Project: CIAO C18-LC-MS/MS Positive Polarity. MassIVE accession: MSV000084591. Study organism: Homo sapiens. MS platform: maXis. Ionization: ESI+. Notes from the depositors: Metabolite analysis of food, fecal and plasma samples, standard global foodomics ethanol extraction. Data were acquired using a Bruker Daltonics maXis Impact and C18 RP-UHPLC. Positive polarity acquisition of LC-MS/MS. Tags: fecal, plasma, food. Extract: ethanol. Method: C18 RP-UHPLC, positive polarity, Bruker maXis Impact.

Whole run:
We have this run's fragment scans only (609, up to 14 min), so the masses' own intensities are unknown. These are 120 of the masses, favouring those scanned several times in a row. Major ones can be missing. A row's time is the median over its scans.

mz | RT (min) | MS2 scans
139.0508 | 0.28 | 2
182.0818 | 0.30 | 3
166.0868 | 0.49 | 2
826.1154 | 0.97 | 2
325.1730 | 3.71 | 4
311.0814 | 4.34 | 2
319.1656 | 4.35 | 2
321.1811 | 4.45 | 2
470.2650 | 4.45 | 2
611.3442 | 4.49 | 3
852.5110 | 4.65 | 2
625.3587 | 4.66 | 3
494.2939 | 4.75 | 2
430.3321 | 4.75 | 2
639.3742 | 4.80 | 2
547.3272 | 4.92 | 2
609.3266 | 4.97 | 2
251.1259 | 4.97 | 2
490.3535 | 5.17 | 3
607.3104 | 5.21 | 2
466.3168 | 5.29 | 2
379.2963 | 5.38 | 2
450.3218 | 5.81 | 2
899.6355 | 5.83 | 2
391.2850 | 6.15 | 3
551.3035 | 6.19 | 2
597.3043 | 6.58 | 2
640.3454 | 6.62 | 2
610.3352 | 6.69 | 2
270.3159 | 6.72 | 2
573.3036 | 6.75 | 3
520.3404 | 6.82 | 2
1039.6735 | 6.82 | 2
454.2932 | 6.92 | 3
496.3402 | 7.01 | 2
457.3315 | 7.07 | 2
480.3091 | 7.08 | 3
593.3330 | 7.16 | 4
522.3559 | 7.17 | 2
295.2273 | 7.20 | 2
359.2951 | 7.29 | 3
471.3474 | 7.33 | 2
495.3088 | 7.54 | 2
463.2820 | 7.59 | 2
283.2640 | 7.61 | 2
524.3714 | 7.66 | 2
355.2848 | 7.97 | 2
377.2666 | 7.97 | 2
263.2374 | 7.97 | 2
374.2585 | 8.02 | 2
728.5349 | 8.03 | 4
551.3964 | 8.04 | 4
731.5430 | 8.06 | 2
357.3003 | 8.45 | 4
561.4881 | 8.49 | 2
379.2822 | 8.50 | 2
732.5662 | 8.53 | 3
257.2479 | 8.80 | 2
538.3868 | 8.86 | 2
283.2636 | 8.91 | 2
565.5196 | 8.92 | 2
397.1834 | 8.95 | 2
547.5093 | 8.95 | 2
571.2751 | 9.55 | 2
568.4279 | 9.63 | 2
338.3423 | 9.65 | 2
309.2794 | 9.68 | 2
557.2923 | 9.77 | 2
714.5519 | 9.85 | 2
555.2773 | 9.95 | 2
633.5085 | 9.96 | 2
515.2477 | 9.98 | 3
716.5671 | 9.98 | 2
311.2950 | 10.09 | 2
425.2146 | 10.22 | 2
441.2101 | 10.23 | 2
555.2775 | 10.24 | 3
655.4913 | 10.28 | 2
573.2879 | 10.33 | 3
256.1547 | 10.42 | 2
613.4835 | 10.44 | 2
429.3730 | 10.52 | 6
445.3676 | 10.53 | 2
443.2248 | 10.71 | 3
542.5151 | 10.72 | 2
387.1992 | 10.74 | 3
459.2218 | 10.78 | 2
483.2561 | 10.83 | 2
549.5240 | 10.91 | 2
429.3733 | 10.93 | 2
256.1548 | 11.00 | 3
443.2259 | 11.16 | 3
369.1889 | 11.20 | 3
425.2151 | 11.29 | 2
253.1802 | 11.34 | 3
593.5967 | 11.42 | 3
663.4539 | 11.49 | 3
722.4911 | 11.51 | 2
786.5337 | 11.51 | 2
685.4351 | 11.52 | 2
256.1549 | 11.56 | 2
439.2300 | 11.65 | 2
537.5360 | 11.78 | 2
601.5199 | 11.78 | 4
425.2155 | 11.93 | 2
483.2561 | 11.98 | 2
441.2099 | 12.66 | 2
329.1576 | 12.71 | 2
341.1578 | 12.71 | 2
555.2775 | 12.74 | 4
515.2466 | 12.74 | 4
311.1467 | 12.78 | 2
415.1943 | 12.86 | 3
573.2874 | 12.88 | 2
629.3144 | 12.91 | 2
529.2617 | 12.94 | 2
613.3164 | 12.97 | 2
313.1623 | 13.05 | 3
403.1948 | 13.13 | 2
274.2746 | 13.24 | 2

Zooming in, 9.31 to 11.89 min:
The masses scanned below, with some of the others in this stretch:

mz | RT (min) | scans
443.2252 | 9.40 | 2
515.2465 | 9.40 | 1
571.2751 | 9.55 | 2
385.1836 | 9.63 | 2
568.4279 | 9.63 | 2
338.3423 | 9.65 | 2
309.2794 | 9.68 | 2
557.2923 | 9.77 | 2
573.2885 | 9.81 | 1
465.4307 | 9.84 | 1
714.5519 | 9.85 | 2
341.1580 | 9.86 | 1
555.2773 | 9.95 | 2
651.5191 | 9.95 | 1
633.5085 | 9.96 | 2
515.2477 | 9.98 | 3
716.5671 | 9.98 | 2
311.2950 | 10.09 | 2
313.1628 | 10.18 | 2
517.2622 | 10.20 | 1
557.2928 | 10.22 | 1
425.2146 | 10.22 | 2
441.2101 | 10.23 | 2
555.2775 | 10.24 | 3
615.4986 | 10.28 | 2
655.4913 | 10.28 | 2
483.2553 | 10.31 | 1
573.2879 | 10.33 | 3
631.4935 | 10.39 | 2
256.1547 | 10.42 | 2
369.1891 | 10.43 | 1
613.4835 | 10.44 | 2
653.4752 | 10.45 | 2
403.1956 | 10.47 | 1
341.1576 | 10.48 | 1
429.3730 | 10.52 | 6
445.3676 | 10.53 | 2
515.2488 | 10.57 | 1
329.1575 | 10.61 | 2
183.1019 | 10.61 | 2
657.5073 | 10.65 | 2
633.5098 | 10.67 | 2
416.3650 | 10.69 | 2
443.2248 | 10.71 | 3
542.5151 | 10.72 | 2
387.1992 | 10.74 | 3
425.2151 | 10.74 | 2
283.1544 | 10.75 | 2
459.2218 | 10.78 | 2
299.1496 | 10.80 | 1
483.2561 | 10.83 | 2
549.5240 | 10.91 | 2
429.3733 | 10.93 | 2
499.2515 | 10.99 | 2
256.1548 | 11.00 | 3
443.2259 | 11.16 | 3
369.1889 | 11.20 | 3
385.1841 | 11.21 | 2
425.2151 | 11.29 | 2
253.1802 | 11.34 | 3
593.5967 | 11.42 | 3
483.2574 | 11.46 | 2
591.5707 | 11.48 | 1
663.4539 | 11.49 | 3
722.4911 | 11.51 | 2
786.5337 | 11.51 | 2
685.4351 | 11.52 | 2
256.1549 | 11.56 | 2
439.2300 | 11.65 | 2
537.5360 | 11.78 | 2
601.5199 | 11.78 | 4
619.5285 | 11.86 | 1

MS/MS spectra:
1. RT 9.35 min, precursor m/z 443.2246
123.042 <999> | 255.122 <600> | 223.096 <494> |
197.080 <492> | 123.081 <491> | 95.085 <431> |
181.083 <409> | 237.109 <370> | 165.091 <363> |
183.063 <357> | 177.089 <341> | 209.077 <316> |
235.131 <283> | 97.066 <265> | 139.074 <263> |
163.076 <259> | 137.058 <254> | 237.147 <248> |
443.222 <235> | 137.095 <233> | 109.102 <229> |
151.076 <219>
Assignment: Tentative composition C20H36NaO9+. Confidence 0.74.
Fragment ions: 443.222 precursor | 237.147 C12H22NaO3+ | 235.131 C12H20NaO3+ | 223.096 C10H16NaO4+ | 183.063 C7H12NaO4+ | 181.083 C8H14NaO3+ | 177.089 C9H14NaO2+ | 165.091 C10H13O2+ | 163.076 C10H11O2+ | 151.076 C9H11O2+ | 139.074 C6H12NaO2+ | 137.095 C7H14NaO+ | 109.102 C8H13+ | 97.066 C6H9O+ | 95.085 C7H11+

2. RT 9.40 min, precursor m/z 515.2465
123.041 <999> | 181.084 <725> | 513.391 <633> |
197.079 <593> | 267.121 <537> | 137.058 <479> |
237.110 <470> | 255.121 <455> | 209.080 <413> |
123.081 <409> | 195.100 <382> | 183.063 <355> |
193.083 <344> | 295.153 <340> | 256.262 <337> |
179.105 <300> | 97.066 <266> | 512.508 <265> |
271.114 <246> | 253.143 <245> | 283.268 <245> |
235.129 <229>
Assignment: Tentative composition C23H40NaO11+. A better scan would help confirm this. Confidence 0.74.
Fragment ions: 295.153 C14H24NaO5+ | 271.114 C20H15O+ | 267.121 C12H20NaO5+ | 253.143 C12H22NaO4+ | 193.083 C9H14NaO3+ | 183.063 C7H12NaO4+ | 181.084 C8H14NaO3+ | 179.105 C9H16NaO2+ | 97.066 C6H9O+

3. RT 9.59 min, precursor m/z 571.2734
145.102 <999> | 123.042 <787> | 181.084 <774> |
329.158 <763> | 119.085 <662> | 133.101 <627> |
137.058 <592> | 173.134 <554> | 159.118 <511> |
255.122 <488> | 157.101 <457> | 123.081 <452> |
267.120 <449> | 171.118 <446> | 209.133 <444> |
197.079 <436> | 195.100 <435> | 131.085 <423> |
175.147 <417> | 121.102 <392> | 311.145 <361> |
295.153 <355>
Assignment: Small ions: 173.134 C13H17+, 171.118 C13H15+, 159.118 C12H15+, 157.101 C12H13+, 145.102 C11H13+, 133.101 C10H13+, 131.085 C10H11+.

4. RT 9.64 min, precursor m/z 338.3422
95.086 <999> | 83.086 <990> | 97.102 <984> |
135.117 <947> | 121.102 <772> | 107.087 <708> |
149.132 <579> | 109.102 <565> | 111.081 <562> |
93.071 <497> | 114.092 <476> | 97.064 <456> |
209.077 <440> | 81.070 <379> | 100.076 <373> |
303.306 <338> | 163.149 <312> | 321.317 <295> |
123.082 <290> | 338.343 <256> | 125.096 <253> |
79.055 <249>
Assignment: Ion C22H44NO+, likely [M+H]+ of C22H43NO; structure open. Confidence 0.95. Class: Fatty Acyls.
Fragment ions: 338.343 precursor | 321.317 C22H41O+ loss of NH3 | 303.306 C22H39+ loss of H2O + NH3 | 163.149 C12H19+ | 149.132 C11H17+ | 135.117 C10H15+ | 125.096 C8H13O+ | 114.092 C6H12NO+ | 111.081 C7H11O+ | 109.102 C8H13+ | 100.076 C5H10NO+ | 97.102 C7H13+ | 95.086 C7H11+ | 93.071 C7H9+ | 83.086 C6H11+ | 81.070 C6H9+ | 79.055 C6H7+

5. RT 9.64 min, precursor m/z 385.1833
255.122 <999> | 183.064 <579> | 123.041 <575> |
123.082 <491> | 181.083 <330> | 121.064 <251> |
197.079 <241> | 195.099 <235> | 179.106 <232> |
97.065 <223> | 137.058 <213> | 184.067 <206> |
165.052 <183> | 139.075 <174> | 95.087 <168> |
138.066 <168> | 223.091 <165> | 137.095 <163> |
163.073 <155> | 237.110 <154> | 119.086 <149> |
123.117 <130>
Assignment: Small ions: 123.117 C9H15+, 119.086 C9H11+.

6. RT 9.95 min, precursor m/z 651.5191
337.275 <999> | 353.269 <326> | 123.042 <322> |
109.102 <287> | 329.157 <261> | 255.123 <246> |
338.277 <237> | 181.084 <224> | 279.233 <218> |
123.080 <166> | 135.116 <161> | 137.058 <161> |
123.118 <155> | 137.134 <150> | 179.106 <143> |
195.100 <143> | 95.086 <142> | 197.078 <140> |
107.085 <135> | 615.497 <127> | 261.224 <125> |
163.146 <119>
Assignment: Tentative composition C39H71O7+. Another ion of the same compound would help confirm this.

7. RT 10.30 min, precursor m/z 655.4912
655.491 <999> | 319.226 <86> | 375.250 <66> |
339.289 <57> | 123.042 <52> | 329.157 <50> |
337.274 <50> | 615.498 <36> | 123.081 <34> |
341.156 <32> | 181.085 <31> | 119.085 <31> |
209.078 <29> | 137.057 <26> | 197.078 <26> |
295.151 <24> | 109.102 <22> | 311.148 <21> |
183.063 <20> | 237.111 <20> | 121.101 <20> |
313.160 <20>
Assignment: Small ions: 109.102 C8H13+.

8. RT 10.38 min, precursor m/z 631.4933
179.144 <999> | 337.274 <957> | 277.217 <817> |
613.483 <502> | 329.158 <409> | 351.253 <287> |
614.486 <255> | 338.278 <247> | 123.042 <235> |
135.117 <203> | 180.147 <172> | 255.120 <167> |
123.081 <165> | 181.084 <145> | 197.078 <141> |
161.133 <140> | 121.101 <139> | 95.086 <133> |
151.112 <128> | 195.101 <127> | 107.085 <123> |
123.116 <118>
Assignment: Tentative composition C39H67O6+.
Fragment ions: 613.483 C39H65O5+ loss of H2O | 351.253 C21H35O4+ | 337.274 C21H37O3+ | 277.217 C18H29O2+ | 179.144 C12H19O+ | 161.133 C12H17+ | 151.112 C10H15O+ | 135.117 C10H15+ | 107.085 C8H11+ | 95.086 C7H11+

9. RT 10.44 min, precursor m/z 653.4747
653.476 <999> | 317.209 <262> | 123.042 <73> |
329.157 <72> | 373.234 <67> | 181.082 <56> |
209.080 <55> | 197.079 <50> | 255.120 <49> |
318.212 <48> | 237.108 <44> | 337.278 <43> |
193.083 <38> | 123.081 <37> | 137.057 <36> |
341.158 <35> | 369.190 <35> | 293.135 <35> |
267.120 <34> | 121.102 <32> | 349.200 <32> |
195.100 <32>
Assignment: Tentative composition C39H66NaO6+.
Fragment ions: 653.476 precursor | 349.200 C18H30NaO5+ | 317.209 C18H30NaO3+ | 193.083 C9H14NaO3+

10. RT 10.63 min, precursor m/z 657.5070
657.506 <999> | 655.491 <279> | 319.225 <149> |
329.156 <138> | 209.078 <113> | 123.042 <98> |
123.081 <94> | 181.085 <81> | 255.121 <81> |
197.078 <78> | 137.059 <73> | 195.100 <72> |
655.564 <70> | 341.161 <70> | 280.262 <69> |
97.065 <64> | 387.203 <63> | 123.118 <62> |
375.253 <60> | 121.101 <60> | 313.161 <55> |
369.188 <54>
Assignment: Tentative composition C39H70NaO6+.

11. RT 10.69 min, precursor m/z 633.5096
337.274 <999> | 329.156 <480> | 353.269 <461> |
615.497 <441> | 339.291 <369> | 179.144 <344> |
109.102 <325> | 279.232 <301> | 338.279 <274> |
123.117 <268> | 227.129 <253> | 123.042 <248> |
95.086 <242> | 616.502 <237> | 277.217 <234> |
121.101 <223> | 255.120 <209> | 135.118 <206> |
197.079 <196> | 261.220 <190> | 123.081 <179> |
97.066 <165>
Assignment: Tentative composition C39H69O6+.
Fragment ions: 353.269 C21H37O4+ | 339.291 C21H39O3+ | 337.274 C21H37O3+ | 279.232 C18H31O2+ | 277.217 C18H29O2+ | 227.129 C12H19O4+ | 179.144 C12H19O+ | 135.118 C10H15+ | 123.117 C9H15+ | 109.102 C8H13+ | 97.066 C6H9O+ | 95.086 C7H11+

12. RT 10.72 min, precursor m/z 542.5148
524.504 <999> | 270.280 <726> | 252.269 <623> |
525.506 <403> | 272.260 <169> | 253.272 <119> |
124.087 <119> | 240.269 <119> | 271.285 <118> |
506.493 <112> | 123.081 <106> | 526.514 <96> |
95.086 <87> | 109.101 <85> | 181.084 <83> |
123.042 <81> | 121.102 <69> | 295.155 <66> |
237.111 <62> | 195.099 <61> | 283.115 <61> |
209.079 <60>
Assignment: Ion C33H68NO4+, likely [M+H]+ of C33H67NO4; structure open. Confidence 0.95. Class: Sphingolipids.
Fragment ions: 524.504 C33H66NO3+ loss of H2O | 272.260 C16H34NO2+ | 270.280 C17H36NO+ | 252.269 C17H34N+ | 240.269 C16H34N+ | 109.101 C8H13+ | 95.086 C7H11+

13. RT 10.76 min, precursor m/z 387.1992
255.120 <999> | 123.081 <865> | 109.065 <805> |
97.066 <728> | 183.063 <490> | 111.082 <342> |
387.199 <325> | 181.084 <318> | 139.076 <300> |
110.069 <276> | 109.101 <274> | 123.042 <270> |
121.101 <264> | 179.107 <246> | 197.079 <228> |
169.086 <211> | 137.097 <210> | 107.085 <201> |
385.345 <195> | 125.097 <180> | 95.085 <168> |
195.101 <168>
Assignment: Ion C17H32NaO8+, likely [M+Na]+ of C17H32O8; structure open. A better scan would help confirm this. Confidence 0.73.
Fragment ions: 387.199 precursor | 183.063 C7H12NaO4+ | 181.084 C8H14NaO3+ | 179.107 C11H15O2+ | 169.086 C9H13O3+ | 139.076 C8H11O2+ | 137.097 C9H13O+ | 125.097 C8H13O+ | 109.101 C8H13+ | 109.065 C7H9O+ | 107.085 C8H11+ | 97.066 C6H9O+ | 95.085 C7H11+

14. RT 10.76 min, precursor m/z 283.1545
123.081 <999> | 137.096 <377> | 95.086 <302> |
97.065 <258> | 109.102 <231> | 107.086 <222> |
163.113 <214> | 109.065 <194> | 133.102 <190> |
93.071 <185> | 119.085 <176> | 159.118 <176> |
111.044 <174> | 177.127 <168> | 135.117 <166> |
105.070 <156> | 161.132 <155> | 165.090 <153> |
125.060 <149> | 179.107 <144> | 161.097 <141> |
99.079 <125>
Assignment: Likely artemisinin, CC1CCC2C(C)C(=O)OC3OC4(C)CCC1C32OO4 (C15H22O5, [M+H]+). Confidence 0.71.
Ranked candidates for C15H22O5 [M+H]+: artemisinin, CC1CCC2C(C)C(=O)OC3OC4(C)CCC1C32OO4 0.71 | CC1CCC2CC(=O)OC3(C)OC4(C)CCC1C23OO4 0.05 | CC1CCC23OOC(C)(O2)C2OC3(C1)C(C)C(=O)C2C 0.04 | CC1COC2OC3(C)CCC4C(C)C(=O)CC1C24OO3 0.03 | not listed 0.17
Fragment ions: 179.107 C11H15O2+ | 177.127 C12H17O+ | 163.113 C11H15O+ | 161.097 C11H13O+ | 159.118 C12H15+ | 137.096 C9H13O+ | 135.117 C10H15+ | 133.102 C10H13+ | 125.060 C7H9O2+ | 111.044 C6H7O2+ | 109.102 C8H13+ | 109.065 C7H9O+ | 107.086 C8H11+ | 105.070 C8H9+ | 97.065 C6H9O+ | 95.086 C7H11+ | 93.071 C7H9+

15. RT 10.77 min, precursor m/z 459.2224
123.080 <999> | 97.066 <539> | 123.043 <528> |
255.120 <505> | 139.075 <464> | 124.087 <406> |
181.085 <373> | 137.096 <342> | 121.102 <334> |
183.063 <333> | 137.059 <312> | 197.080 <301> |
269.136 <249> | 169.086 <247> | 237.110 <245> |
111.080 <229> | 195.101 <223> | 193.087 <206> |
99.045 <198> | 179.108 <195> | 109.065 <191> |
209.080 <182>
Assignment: Small ions: 124.087 C6H10N3+, 109.065 C7H9O+, 99.045 C5H7O2+, 97.066 C6H9O+.

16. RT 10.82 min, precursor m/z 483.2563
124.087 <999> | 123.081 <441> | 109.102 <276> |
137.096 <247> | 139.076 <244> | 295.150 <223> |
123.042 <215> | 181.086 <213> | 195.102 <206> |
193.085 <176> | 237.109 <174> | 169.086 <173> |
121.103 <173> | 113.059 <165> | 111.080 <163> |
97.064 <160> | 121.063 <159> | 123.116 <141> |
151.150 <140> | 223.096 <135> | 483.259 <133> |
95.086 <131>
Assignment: Small ions: 124.087 C6H10N3+, 109.102 C8H13+, 95.086 C7H11+.

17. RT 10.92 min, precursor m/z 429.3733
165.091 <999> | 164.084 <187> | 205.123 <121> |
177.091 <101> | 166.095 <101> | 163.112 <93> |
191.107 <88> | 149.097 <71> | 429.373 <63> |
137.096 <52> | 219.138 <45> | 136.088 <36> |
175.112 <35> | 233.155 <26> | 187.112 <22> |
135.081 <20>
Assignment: Ion C29H49O2+, likely [M+H]+ of C29H48O2; structure open. Confidence 0.74. Class: Prenol lipids.
Fragment ions: 429.373 precursor | 219.138 C14H19O2+ | 205.123 C13H17O2+ | 191.107 C12H15O2+ | 177.091 C11H13O2+ | 165.091 C10H13O2+ | 164.084 C10H12O2+• | 163.112 C11H15O+ | 149.097 C10H13O+ | 137.096 C9H13O+

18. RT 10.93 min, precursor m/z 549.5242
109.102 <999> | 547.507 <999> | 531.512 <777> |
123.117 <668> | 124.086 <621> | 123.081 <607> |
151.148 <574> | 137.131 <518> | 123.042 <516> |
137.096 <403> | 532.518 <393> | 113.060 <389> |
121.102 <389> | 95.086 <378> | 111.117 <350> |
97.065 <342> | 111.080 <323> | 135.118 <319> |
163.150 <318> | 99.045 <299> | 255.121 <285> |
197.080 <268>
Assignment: Small ions: 151.148 C11H19+, 123.117 C9H15+, 113.060 C6H9O2+, 111.117 C8H15+, 109.102 C8H13+, 99.045 C5H7O2+, 97.065 C6H9O+, 95.086 C7H11+.

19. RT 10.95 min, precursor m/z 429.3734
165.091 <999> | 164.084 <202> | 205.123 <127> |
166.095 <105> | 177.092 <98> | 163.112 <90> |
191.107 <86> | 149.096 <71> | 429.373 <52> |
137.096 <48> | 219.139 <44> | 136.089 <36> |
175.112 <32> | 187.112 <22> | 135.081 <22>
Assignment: Ion C29H49O2+, likely [M+H]+ of C29H48O2; structure open. Confidence 0.74. Class: Prenol lipids.
Fragment ions: 429.373 precursor | 219.139 C14H19O2+ | 205.123 C13H17O2+ | 191.107 C12H15O2+ | 177.092 C11H13O2+ | 165.091 C10H13O2+ | 164.084 C10H12O2+• | 163.112 C11H15O+ | 149.096 C10H13O+ | 137.096 C9H13O+

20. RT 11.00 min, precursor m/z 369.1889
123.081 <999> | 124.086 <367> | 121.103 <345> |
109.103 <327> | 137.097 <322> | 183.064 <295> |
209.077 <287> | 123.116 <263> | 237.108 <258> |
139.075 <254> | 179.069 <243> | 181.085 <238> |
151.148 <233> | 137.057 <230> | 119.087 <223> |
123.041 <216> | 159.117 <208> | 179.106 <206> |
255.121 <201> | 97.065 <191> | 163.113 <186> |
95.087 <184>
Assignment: Tentative composition C17H30NaO7+. Another ion of the same compound would help confirm this. Confidence 0.77.
Fragment ions: 183.064 C7H12NaO4+ | 179.106 C9H16NaO2+ | 179.069 C8H12NaO3+ | 163.113 C11H15O+ | 159.117 C12H15+ | 151.148 C11H19+ | 139.075 C8H11O2+ | 137.097 C9H13O+ | 119.087 C9H11+ | 97.065 C6H9O+ | 95.087 C7H11+

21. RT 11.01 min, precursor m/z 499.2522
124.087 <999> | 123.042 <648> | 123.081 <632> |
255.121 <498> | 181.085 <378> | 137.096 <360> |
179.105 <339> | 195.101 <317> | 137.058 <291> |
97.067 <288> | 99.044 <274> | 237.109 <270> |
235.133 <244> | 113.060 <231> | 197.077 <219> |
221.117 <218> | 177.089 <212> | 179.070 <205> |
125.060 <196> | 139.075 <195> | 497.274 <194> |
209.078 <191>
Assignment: Tentative composition C23H40NaO10+. Confidence 0.56.
Fragment ions: 181.085 C8H14NaO3+ | 179.105 C9H16NaO2+ | 177.089 C9H14NaO2+ | 137.096 C9H13O+ | 125.060 C7H9O2+ | 113.060 C6H9O2+ | 99.044 C5H7O2+

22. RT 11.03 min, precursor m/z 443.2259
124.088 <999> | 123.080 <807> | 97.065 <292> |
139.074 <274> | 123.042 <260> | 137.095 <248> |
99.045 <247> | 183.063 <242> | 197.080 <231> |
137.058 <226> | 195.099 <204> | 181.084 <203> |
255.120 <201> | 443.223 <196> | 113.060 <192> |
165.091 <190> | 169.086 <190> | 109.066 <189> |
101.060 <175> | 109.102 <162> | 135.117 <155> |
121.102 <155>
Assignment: Tentative composition C20H36NaO9+. A better scan would help confirm this. Confidence 0.69.
Fragment ions: 443.223 precursor | 183.063 C7H12NaO4+ | 181.084 C8H14NaO3+ | 169.086 C9H13O3+ | 165.091 C10H13O2+ | 139.074 C6H12NaO2+ | 135.117 C10H15+ | 113.060 C6H9O2+ | 109.102 C8H13+ | 109.066 C7H9O+ | 101.060 C5H9O2+ | 99.045 C5H7O2+ | 97.065 C6H9O+

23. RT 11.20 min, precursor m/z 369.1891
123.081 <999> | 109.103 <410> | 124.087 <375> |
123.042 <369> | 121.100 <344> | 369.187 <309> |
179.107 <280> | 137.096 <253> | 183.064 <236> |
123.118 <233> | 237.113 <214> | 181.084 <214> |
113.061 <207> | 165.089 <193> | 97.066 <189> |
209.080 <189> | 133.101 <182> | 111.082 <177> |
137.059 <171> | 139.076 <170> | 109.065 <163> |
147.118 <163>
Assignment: Tentative composition C17H30NaO7+. Another ion of the same compound would help confirm this. Confidence 0.73.
Fragment ions: 369.187 precursor | 183.064 C7H12NaO4+ | 181.084 C8H14NaO3+ | 179.107 C11H15O2+ | 165.089 C8H14NaO2+ | 147.118 C11H15+ | 139.076 C8H11O2+ | 137.096 C9H13O+ | 123.118 C9H15+ | 109.065 C7H9O+ | 97.066 C6H9O+

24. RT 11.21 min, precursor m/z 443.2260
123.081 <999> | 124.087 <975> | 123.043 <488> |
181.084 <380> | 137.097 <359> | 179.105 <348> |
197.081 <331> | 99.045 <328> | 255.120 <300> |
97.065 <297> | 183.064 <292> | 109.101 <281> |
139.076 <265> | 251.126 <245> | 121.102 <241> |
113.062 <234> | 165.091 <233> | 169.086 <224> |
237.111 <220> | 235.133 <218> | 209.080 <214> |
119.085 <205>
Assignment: Tentative composition C20H36NaO9+. A better scan would help confirm this. Confidence 0.68.
Fragment ions: 251.126 C12H20NaO4+ | 183.064 C7H12NaO4+ | 181.084 C8H14NaO3+ | 179.105 C9H16NaO2+ | 169.086 C9H13O3+ | 165.091 C10H13O2+ | 139.076 C8H11O2+ | 137.097 C9H13O+ | 119.085 C9H11+ | 109.101 C8H13+ | 99.045 C5H7O2+ | 97.065 C6H9O+

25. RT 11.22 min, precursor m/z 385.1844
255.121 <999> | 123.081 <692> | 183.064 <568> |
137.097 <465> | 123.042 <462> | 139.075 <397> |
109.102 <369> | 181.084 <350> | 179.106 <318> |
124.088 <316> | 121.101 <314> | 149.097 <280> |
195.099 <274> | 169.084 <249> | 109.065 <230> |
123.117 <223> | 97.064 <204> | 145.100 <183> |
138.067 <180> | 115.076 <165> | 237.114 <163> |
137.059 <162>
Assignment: Small ions: 149.097 C10H13O+, 138.067 C6H8N3O+, 137.097 C9H13O+, 123.117 C9H15+, 115.076 C6H11O2+, 109.065 C7H9O+.

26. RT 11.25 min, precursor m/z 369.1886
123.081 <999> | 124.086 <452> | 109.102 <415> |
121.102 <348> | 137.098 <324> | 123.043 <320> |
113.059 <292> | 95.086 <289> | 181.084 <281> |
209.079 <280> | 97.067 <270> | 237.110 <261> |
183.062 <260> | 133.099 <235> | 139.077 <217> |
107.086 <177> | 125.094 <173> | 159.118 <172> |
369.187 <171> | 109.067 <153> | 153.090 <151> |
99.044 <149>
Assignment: Tentative composition C17H30NaO7+. Another ion of the same compound would help confirm this. Confidence 0.80.
Fragment ions: 369.187 precursor | 181.084 C8H14NaO3+ | 159.118 C12H15+ | 139.077 C8H11O2+ | 125.094 C6H14NaO+ | 113.059 C6H9O2+ | 109.102 C8H13+ | 107.086 C8H11+ | 99.044 C5H7O2+ | 95.086 C7H11+

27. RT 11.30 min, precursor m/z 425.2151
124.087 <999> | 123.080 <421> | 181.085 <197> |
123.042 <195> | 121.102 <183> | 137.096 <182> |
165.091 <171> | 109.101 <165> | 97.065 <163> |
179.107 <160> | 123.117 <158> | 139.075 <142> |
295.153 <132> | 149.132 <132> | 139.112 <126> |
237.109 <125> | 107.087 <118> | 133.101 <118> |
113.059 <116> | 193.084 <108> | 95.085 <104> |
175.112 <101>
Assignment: Ion C20H34NaO8+, likely [M+Na]+ of C20H34O8; structure open. A better scan would help confirm this. Confidence 0.82.
Fragment ions: 295.153 C14H24NaO5+ | 193.084 C9H14NaO3+ | 181.085 C8H14NaO3+ | 179.107 C11H15O2+ | 175.112 C12H15O+ | 165.091 C10H13O2+ | 149.132 C11H17+ | 139.112 C9H15O+ | 137.096 C9H13O+ | 133.101 C10H13+ | 123.117 C9H15+ | 113.059 C6H9O2+ | 109.101 C8H13+ | 97.065 C6H9O+ | 95.085 C7H11+

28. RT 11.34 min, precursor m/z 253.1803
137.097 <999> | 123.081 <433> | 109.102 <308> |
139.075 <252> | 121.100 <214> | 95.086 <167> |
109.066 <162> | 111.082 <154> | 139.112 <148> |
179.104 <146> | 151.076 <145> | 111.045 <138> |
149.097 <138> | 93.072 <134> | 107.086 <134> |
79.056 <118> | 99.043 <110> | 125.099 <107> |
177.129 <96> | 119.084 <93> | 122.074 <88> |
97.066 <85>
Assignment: Ion C15H25O3+, likely [M+H]+ of C15H24O3; structure open. Confidence 0.87.
Fragment ions: 177.129 C12H17O+ loss of C3H8O2 | 151.076 C9H11O2+ | 149.097 C10H13O+ | 139.112 C9H15O+ | 139.075 C8H11O2+ | 137.097 C9H13O+ | 111.082 C7H11O+ | 111.045 C6H7O2+ | 109.102 C8H13+ | 109.066 C7H9O+ | 107.086 C8H11+ | 95.086 C7H11+

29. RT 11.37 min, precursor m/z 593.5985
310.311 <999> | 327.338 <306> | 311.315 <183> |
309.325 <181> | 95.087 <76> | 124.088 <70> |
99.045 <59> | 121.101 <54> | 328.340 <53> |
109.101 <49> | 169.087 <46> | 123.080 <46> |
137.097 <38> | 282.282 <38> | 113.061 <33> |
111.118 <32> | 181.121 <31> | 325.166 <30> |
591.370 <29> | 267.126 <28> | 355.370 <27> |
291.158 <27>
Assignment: [M+H]+ of C38H76N2O2; a weak lead is CCCCCCCCCCCCCCCCCC(=O)NCCNC(=O)CCCCCCCCCCCCCCCCC or something close to it. Confidence 0.66.
Fragment ions: 327.338 C20H43N2O+ | 310.311 C20H40NO+ | 109.101 C8H13+

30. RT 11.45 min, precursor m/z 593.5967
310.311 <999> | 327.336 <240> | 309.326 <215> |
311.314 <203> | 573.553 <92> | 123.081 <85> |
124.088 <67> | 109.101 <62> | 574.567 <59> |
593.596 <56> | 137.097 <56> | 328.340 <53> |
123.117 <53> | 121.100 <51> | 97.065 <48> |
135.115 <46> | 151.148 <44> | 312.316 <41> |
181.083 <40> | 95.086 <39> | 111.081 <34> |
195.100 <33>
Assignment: [M+H]+ of C38H76N2O2; a weak lead is CCCCCCCCCCCCCCCCCC(=O)NCCNC(=O)CCCCCCCCCCCCCCCCC or something close to it. A better scan would help confirm this. Confidence 0.53.
Fragment ions: 593.596 precursor | 310.311 C20H40NO+ | 151.148 C11H19+ | 137.097 C9H13O+ | 123.117 C9H15+ | 109.101 C8H13+ | 97.065 C6H9O+

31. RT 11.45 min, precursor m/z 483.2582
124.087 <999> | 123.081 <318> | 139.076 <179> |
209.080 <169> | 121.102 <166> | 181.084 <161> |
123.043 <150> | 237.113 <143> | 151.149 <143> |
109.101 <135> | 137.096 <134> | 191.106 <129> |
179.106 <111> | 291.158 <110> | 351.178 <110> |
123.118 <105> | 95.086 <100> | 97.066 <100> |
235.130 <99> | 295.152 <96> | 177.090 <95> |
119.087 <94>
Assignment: Small ions: 151.149 C11H19+, 124.087 C6H10N3+, 109.101 C8H13+, 95.086 C7H11+.

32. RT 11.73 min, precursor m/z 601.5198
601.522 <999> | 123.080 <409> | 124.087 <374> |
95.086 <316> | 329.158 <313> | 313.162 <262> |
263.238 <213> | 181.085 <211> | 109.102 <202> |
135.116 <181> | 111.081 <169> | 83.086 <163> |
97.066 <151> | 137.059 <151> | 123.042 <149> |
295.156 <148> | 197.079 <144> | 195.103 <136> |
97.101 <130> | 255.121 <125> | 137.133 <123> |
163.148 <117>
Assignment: Composition C39H69O4+; not identified further. A better scan would help confirm this.

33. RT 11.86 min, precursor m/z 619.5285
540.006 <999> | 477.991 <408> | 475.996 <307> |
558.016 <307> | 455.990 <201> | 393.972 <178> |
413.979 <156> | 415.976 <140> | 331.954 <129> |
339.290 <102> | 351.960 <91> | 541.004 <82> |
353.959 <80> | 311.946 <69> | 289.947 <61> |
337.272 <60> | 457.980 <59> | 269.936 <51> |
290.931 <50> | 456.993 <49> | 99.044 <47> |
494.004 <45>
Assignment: Tentative composition C39H71O5+. Much of the strong signal is not assigned to this ion.

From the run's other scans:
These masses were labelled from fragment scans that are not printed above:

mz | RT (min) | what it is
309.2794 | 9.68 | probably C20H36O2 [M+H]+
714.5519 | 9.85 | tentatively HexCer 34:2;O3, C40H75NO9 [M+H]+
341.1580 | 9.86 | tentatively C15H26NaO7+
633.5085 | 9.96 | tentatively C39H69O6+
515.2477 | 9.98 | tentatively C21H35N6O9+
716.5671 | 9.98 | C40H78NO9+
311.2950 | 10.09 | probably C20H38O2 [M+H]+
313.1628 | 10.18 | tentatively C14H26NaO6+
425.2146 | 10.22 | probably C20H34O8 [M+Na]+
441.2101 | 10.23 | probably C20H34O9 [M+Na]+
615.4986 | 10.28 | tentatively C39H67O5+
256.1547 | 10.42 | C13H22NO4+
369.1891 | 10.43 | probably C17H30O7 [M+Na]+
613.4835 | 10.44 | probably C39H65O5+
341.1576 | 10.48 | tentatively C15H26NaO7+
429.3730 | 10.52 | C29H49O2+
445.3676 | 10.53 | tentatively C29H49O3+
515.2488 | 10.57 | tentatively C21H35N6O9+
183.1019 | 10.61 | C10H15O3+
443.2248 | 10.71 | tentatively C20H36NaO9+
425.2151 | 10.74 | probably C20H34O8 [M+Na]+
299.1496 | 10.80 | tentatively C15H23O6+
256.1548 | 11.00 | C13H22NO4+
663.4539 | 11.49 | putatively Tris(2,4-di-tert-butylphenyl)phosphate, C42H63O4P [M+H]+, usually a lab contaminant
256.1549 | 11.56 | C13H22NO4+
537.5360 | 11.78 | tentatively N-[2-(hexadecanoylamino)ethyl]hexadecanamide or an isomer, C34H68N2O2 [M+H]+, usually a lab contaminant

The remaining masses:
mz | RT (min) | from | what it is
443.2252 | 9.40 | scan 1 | tentatively C20H36NaO9+
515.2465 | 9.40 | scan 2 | tentatively C23H40NaO11+
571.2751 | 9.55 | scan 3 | no label
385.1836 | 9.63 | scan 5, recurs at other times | no label (perhaps background, or a peak's tail)
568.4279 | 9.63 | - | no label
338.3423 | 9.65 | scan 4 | probably C22H43NO [M+H]+
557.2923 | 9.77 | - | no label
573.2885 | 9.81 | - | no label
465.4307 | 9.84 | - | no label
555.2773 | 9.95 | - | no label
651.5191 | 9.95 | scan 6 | tentatively C39H71O7+
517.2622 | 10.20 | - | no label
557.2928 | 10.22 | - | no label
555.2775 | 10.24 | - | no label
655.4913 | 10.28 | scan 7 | no label
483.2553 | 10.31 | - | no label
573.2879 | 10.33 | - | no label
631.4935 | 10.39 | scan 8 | tentatively C39H67O6+
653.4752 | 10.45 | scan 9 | tentatively C39H66NaO6+
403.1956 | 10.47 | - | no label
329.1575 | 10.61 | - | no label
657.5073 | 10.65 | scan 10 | tentatively C39H70NaO6+
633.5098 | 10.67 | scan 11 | tentatively C39H69O6+
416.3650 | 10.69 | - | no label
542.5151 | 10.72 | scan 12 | probably C33H67NO4 [M+H]+
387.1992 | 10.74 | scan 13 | probably C17H32O8 [M+Na]+
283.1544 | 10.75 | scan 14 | likely artemisinin, C15H22O5 [M+H]+
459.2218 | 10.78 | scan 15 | no label
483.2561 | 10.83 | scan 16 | no label
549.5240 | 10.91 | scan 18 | no label
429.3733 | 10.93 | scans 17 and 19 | probably C29H48O2 [M+H]+
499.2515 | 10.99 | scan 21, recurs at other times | tentatively C23H40NaO10+ (perhaps background, or a peak's tail)
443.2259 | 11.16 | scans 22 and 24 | tentatively C20H36NaO9+
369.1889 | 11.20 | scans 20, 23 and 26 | tentatively C17H30NaO7+
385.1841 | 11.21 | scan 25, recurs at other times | no label (perhaps background, or a peak's tail)
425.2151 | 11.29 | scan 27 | probably C20H34O8 [M+Na]+
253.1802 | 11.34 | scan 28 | probably C15H24O3 [M+H]+
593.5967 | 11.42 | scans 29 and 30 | tentatively CCCCCCCCCCCCCCCCCC(=O)NCCNC(=O)CCCCCCCCCCCCCCCCC or an isomer, C38H76N2O2 [M+H]+, usually a lab contaminant
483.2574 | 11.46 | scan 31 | no label
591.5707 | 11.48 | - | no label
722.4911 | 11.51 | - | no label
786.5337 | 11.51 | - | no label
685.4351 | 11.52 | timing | probably [M+Na]+ of the molecule that gives 663.4539 (putatively Tris(2,4-di-tert-butylphenyl)phosphate), usually a lab contaminant
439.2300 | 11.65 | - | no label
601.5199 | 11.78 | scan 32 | probably C39H69O4+
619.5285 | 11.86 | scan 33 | tentatively C39H71O5+ (the spectrum may be mixed)

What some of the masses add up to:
- At 11.49 min, 2 masses probably come from one molecule, putatively Tris(2,4-di-tert-butylphenyl)phosphate (C42H63O4P), usually a lab contaminant: 663.4539 [M+H]+ and 685.4351 [M+Na]+.